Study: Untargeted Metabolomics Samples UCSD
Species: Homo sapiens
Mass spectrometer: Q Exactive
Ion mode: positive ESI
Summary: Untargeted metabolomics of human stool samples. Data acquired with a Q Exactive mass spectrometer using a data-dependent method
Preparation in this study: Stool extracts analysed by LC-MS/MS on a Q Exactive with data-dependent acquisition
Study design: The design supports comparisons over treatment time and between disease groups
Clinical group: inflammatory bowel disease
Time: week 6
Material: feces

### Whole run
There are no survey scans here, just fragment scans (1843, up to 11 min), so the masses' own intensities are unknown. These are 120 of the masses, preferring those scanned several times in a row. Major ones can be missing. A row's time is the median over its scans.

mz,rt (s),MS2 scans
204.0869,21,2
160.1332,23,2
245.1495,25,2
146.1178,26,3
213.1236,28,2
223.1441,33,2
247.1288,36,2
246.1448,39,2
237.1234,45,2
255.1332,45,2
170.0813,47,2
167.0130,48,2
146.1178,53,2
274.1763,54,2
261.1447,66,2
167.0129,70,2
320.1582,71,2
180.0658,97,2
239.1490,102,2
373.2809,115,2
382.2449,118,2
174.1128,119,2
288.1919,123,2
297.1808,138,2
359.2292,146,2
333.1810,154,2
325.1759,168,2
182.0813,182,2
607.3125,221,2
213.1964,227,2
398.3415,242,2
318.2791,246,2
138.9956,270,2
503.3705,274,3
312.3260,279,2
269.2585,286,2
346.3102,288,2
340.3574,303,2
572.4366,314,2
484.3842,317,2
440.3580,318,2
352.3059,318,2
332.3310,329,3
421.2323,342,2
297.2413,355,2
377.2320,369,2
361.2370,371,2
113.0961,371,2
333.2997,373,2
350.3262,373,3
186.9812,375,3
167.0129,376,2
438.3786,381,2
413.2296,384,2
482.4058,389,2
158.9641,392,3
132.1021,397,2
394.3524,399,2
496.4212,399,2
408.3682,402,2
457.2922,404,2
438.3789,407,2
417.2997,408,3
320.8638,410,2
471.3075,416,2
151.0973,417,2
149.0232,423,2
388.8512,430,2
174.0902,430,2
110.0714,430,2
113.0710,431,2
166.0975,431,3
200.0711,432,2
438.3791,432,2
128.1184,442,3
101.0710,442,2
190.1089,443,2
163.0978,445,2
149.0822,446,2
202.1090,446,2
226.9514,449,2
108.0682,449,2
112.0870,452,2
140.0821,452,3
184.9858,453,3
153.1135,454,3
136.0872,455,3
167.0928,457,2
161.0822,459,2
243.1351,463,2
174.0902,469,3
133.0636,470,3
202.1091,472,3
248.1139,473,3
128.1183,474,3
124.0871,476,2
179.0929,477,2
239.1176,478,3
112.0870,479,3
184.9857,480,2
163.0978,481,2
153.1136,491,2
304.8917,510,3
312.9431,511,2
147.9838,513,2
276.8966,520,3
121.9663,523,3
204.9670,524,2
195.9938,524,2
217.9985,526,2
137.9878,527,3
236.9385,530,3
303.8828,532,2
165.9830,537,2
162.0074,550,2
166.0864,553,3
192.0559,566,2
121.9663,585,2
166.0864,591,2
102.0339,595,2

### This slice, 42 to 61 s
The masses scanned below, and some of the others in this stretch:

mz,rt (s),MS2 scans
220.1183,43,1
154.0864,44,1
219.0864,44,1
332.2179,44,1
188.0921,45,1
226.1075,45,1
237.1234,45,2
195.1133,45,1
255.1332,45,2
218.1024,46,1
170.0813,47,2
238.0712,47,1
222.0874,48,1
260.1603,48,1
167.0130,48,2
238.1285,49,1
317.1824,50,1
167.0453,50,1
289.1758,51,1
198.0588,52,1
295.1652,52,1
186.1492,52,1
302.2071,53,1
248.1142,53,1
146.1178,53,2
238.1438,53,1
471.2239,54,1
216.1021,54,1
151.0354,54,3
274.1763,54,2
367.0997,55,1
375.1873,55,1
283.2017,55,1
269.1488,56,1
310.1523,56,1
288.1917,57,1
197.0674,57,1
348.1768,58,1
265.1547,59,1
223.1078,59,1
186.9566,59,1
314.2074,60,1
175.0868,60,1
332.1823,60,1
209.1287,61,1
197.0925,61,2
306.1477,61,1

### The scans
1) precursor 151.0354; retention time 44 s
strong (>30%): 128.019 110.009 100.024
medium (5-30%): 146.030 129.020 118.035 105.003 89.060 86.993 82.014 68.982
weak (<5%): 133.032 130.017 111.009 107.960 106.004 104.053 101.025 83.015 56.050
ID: Likely magnesium adduct ion: MgC5H7N2O2+.

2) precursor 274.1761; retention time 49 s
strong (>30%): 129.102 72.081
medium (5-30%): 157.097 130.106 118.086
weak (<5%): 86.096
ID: Likely formula C12H23N3O4 ([M+H]+, ion C12H24N3O4+).
Annotated peaks:
  72.081: C4H10N+
  118.086: C5H12NO2+
  129.102: C6H13N2O+
  157.097: C7H13N2O2+
Structure candidates for C12H23N3O4 [M+H]+, most likely first:
  Gly-Val-Val, CC(C)C(NC(=O)C(NC(=O)CN)C(C)C)C(=O)O 0.45
  Val-Gly-Val, CC(C)C(N)C(=O)NCC(=O)NC(C(=O)O)C(C)C 0.05
  something else 0.50

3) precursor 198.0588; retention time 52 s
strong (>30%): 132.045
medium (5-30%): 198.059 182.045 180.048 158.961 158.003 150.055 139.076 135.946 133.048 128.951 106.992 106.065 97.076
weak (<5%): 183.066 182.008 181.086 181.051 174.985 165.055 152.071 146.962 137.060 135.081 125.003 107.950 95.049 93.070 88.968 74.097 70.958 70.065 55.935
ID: Likely calcium adduct ion: CaC11H12N+.

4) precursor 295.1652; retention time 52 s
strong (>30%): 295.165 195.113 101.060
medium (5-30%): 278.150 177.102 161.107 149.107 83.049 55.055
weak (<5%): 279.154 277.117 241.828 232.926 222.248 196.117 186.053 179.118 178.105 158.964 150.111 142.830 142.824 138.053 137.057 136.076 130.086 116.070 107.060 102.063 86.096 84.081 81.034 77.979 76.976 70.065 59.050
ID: Likely formula C15H22N2O4 ([M+H]+, ion C15H23N2O4+). This scan alone may not settle the call.
Annotated peaks:
  55.055: C4H7+
  59.050: C3H7O+
  70.065: C4H8N+
  83.049: C5H7O+
  84.081: C5H10N+
  86.096: C5H12N+
  101.060: C5H9O2+
  149.107: C9H13N2+
  161.107: C10H13N2+
  177.102: C10H13N2O+
  179.118: C10H15N2O+
  195.113: C10H15N2O2+
  295.165: precursor

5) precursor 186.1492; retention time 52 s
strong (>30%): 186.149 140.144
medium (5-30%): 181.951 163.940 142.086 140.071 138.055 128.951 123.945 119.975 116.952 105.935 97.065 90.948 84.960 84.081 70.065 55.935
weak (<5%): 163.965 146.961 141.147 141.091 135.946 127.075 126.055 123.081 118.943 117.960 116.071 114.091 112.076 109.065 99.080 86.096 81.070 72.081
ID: Likely formula C10H19NO2 ([M+H]+, ion C10H20NO2+).

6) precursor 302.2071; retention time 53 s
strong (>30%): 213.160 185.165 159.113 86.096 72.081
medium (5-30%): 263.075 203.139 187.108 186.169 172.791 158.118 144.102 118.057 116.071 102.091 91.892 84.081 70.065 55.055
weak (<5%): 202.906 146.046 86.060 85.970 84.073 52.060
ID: [M+H]+ of C14H27N3O4; a weak lead is Val-Ala-Ile, CCC(C)C(NC(=O)C(C)NC(=O)C(N)C(C)C)C(=O)O or something close to it.
Annotated peaks:
  55.055: C4H7+
  70.065: C4H8N+
  72.081: C4H10N+
  84.081: C5H10N+
  86.096: C5H12N+
  102.091: C5H12NO+
  116.071: C5H10NO2+
  144.102: C7H14NO2+
  158.118: C8H16NO2+
  159.113: C7H15N2O2+
  185.165: C10H21N2O+
  187.108: C8H15N2O3+
  203.139: C9H19N2O3+
  213.160: C11H21N2O2+

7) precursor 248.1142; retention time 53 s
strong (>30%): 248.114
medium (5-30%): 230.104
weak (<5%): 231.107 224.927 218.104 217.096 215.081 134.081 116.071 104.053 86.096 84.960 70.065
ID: Tentative composition C10H19N2O3S+. What was isolated is the M+1 isotope of that ion.

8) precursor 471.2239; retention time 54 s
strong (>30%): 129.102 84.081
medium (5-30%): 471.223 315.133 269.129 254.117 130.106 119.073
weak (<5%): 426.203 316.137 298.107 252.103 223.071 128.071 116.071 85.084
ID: Likely formula C24H30N4O6 ([M+H]+, ion C24H31N4O6+).
Annotated peaks:
  84.081: C5H10N+
  129.102: C6H13N2O+
  254.117: C16H16NO2+
  269.129: C16H17N2O2+
  315.133: C17H19N2O4+
  426.203: C23H28N3O5+
  471.223: precursor

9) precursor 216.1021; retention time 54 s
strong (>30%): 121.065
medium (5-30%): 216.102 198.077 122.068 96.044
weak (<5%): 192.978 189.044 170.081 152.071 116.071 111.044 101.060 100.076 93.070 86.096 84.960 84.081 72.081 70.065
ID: Tentative composition C13H14NO2+.
Annotated peaks:
  93.070: C7H9+
  96.044: C5H6NO+
  121.065: C8H9O+
  216.102: precursor

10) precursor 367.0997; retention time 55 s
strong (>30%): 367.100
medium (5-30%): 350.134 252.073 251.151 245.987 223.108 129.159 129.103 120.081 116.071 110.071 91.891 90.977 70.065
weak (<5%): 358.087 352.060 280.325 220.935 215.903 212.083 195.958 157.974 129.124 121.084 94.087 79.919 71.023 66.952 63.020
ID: Small ions: 129.103 C6H13N2O+, 120.081 C8H10N+, 116.071 C5H10NO2+, 110.071 C5H8N3+, 70.065 C4H8N+. Often a marker: 120.081 (phenylalanine immonium), 110.071 (histidine immonium), 70.065 (proline immonium); isomers are possible.

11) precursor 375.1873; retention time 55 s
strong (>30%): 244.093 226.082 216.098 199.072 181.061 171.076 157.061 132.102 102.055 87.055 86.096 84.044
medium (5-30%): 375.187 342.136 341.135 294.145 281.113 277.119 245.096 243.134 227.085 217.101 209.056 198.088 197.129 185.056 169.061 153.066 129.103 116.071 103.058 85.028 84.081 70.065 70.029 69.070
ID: Likely formula C15H26N4O7 ([M+H]+, ion C15H27N4O7+).
Annotated peaks:
  69.070: C5H9+
  70.029: C3H4NO+
  70.065: C4H8N+
  84.044: C4H6NO+
  84.081: C5H10N+
  85.028: C4H5O2+
  86.096: C5H12N+
  87.055: C3H7N2O+
  102.055: C4H8NO2+
  116.071: C5H10NO2+
  129.103: C6H13N2O+
  132.102: C6H14NO2+
  153.066: C7H9N2O2+
  157.061: C6H9N2O3+
  169.061: C7H9N2O3+
  171.076: C7H11N2O3+
  181.061: C8H9N2O3+
  185.056: C7H9N2O4+
  197.129: C10H17N2O2+
  198.088: C8H12N3O3+
  199.072: C8H11N2O4+
  216.098: C8H14N3O4+
  226.082: C9H12N3O4+
  243.134: C11H19N2O4+
  244.093: C9H14N3O5+
  277.119: C14H17N2O4+
  281.113: C13H17N2O5+
  294.145: C14H20N3O4+
  375.187: precursor
Structure candidates for C15H26N4O7 [M+H]+, most likely first:
  Asn-Glu-Ile, CCC(C)C(NC(=O)C(CCC(=O)O)NC(=O)C(N)CC(N)=O)C(=O)O 0.07
  Asn-Glu-Leu, CC(C)CC(NC(=O)C(CCC(=O)O)NC(=O)C(N)CC(N)=O)C(=O)O 0.06
  something else 0.87

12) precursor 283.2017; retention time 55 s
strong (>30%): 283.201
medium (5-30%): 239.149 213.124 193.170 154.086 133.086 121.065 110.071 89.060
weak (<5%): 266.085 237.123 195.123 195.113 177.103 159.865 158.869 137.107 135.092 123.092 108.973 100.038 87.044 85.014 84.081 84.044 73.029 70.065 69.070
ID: Tentative composition C15H27N2O3+.
Annotated peaks:
  69.070: C5H9+
  70.065: C4H8N+
  73.029: C3H5O2+
  84.044: C4H6NO+
  84.081: C5H10N+
  87.044: C4H7O2+
  121.065: C8H9O+
  123.092: C7H11N2+
  135.092: C8H11N2+
  137.107: C8H13N2+
  154.086: C8H12NO2+
  193.170: C12H21N2+
  195.113: C10H15N2O2+
  213.124: C10H17N2O3+
  283.201: precursor

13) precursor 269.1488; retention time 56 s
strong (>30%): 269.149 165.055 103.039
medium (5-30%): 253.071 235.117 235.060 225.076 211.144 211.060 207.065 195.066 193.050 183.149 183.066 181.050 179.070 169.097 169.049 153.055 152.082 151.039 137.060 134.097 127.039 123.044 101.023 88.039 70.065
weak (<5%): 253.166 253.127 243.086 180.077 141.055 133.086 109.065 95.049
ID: Small ions: 169.097 C8H13N2O2+, 153.055 C8H9O3+, 141.055 C7H9O3+, 134.097 C9H12N+, 133.086 C6H13O3+, 127.039 C6H7O3+, 123.044 C7H7O2+, 109.065 C7H9O+, 103.039 C4H7O3+, 101.023 C4H5O3+, 95.049 C6H7O+, 88.039 C3H6NO2+, 70.065 C4H8N+.

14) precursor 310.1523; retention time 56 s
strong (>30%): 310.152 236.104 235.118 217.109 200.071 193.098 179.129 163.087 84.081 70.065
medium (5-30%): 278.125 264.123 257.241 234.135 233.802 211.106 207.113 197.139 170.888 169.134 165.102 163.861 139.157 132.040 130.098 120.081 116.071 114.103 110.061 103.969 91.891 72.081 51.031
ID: Mass differences fit C2H8NO4P to 169.134. Small ions: 169.134 C9H17N2O+, 120.081 C8H10N+, 116.071 C5H10NO2+, 114.103 C5H12N3+, 110.061 C6H8NO+, 84.081 C5H10N+, 72.081 C4H10N+, 70.065 C4H8N+. Often a marker: 120.081 (phenylalanine immonium), 84.081 (lysine or pipecolate immonium), 70.065 (proline immonium); isomers are possible.

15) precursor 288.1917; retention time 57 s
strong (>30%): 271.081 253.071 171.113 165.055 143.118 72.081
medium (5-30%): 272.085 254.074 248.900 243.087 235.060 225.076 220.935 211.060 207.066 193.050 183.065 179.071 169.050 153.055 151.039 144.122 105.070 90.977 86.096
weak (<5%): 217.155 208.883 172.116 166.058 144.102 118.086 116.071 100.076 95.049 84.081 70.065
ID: [M+H]+ of C13H25N3O4; a weak lead is Ala-Val-Val, CC(N)C(=O)NC(C(=O)NC(C(=O)O)C(C)C)C(C)C or something close to it. Some main peaks are unassigned, so the spectrum may be mixed.

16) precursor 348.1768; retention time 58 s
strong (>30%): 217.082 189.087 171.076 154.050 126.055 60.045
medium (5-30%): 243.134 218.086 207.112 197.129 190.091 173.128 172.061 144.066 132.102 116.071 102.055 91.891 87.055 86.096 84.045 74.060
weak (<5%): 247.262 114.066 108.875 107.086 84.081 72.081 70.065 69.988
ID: Likely formula C14H25N3O7 ([M+H]+, ion C14H26N3O7+). Class: Carboxylic acids and derivatives.
Annotated peaks:
  60.045: C2H6NO+
  70.065: C4H8N+
  72.081: C4H10N+
  74.060: C3H8NO+
  84.045: C4H6NO+
  84.081: C5H10N+
  86.096: C5H12N+
  87.055: C3H7N2O+
  102.055: C4H8NO2+
  114.066: C4H8N3O+
  116.071: C5H10NO2+
  126.055: C6H8NO2+
  132.102: C6H14NO2+
  144.066: C6H10NO3+
  154.050: C7H8NO3+
  171.076: C7H11N2O3+
  172.061: C7H10NO4+
  173.128: C8H17N2O2+
  189.087: C7H13N2O4+
  197.129: C10H17N2O2+
  207.112: C11H15N2O2+
  217.082: C8H13N2O5+
  243.134: C11H19N2O4+
Structure candidates for C14H25N3O7 [M+H]+, most likely first:
  Ser-Glu-Leu, CC(C)CC(NC(=O)C(CCC(=O)O)NC(=O)C(N)CO)C(=O)O 0.24
  Ser-Glu-Ile, CCC(C)C(NC(=O)C(CCC(=O)O)NC(=O)C(N)CO)C(=O)O 0.07
  something else 0.69

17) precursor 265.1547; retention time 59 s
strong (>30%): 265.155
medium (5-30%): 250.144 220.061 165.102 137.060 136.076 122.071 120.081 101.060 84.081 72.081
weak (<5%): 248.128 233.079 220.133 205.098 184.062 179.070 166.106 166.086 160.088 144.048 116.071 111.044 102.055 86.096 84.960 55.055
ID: The ion is C14H21N2O3+.
Annotated peaks:
  55.055: C4H7+
  72.081: C4H10N+
  84.081: C5H10N+
  86.096: C5H12N+
  101.060: C5H9O2+
  102.055: C4H8NO2+
  111.044: C6H7O2+
  116.071: C5H10NO2+
  120.081: C8H10N+
  136.076: C8H10NO+
  137.060: C8H9O2+
  160.088: C11H12O+•
  165.102: C9H13N2O+
  166.086: C9H12NO2+
  179.070: C10H11O3+
  205.098: C11H13N2O2+
  220.133: C13H18NO2+
  248.128: C14H18NO3+
  265.155: precursor

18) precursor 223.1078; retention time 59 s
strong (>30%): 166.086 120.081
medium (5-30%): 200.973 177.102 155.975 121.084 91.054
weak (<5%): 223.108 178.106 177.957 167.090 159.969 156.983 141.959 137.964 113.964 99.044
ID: [M+H]+, C11H14N2O3, NCC(=O)NC(Cc1ccccc1)C(=O)O, Glycyl-L-phenylalanine [level 2].
Annotated peaks:
  120.081: C8H10N+ phenylalanine immonium
  166.086: C9H12NO2+ (piece *NC(Cc1ccccc1)C(=O)O)
  177.102: C10H13N2O+
  223.108: precursor

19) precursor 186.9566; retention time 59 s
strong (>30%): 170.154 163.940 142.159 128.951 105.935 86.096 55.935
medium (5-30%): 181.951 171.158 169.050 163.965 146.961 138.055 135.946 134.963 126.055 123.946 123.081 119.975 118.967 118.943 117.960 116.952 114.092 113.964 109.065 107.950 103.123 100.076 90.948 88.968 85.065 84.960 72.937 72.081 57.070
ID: Reads as inorganic or metal-containing ion.

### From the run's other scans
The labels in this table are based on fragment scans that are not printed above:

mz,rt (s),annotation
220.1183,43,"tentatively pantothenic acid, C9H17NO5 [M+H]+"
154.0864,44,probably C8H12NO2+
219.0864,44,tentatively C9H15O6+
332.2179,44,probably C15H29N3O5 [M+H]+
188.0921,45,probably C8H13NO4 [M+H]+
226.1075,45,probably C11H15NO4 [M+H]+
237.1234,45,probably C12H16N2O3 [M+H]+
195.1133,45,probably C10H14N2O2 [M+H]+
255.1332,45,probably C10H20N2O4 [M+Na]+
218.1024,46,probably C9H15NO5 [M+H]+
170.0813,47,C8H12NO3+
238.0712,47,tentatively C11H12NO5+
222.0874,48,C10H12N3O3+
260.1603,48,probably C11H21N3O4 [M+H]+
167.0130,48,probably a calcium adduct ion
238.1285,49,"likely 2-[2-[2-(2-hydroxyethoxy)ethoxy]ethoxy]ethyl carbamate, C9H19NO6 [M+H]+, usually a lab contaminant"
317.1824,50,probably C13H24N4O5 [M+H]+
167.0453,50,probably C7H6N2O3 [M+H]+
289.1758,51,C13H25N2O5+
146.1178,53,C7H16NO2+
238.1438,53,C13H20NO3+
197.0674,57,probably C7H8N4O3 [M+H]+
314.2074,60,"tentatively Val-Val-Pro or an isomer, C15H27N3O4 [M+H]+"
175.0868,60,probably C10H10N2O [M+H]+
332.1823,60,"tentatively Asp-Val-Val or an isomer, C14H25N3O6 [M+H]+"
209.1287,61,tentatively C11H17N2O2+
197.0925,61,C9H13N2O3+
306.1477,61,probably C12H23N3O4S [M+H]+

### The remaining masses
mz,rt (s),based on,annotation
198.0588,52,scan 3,probably a calcium adduct ion
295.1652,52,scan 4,probably C15H22N2O4 [M+H]+
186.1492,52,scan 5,probably C10H19NO2 [M+H]+
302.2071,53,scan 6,"tentatively Val-Ala-Ile or an isomer, C14H27N3O4 [M+H]+"
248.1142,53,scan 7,perhaps an isotope peak of C10H19N2O3S+
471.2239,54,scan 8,probably C24H30N4O6 [M+H]+
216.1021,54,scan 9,tentatively C13H14NO2+
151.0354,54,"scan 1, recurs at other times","probably a magnesium adduct ion (perhaps background, or a peak's tail)"
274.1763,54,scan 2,probably C12H23N3O4 [M+H]+
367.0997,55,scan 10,no label
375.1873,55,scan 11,probably C15H26N4O7 [M+H]+
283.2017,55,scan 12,tentatively C15H27N2O3+
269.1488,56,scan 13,no label
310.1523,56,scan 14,no label
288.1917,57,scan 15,"tentatively Ala-Val-Val or an isomer, C13H25N3O4 [M+H]+ (the spectrum may be mixed)"
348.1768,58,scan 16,probably C14H25N3O7 [M+H]+
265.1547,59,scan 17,C14H21N2O3+
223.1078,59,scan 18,"putatively Glycyl-L-phenylalanine, C11H14N2O3 [M+H]+"
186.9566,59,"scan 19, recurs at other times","probably an inorganic or metal-containing ion (perhaps background, or a peak's tail)"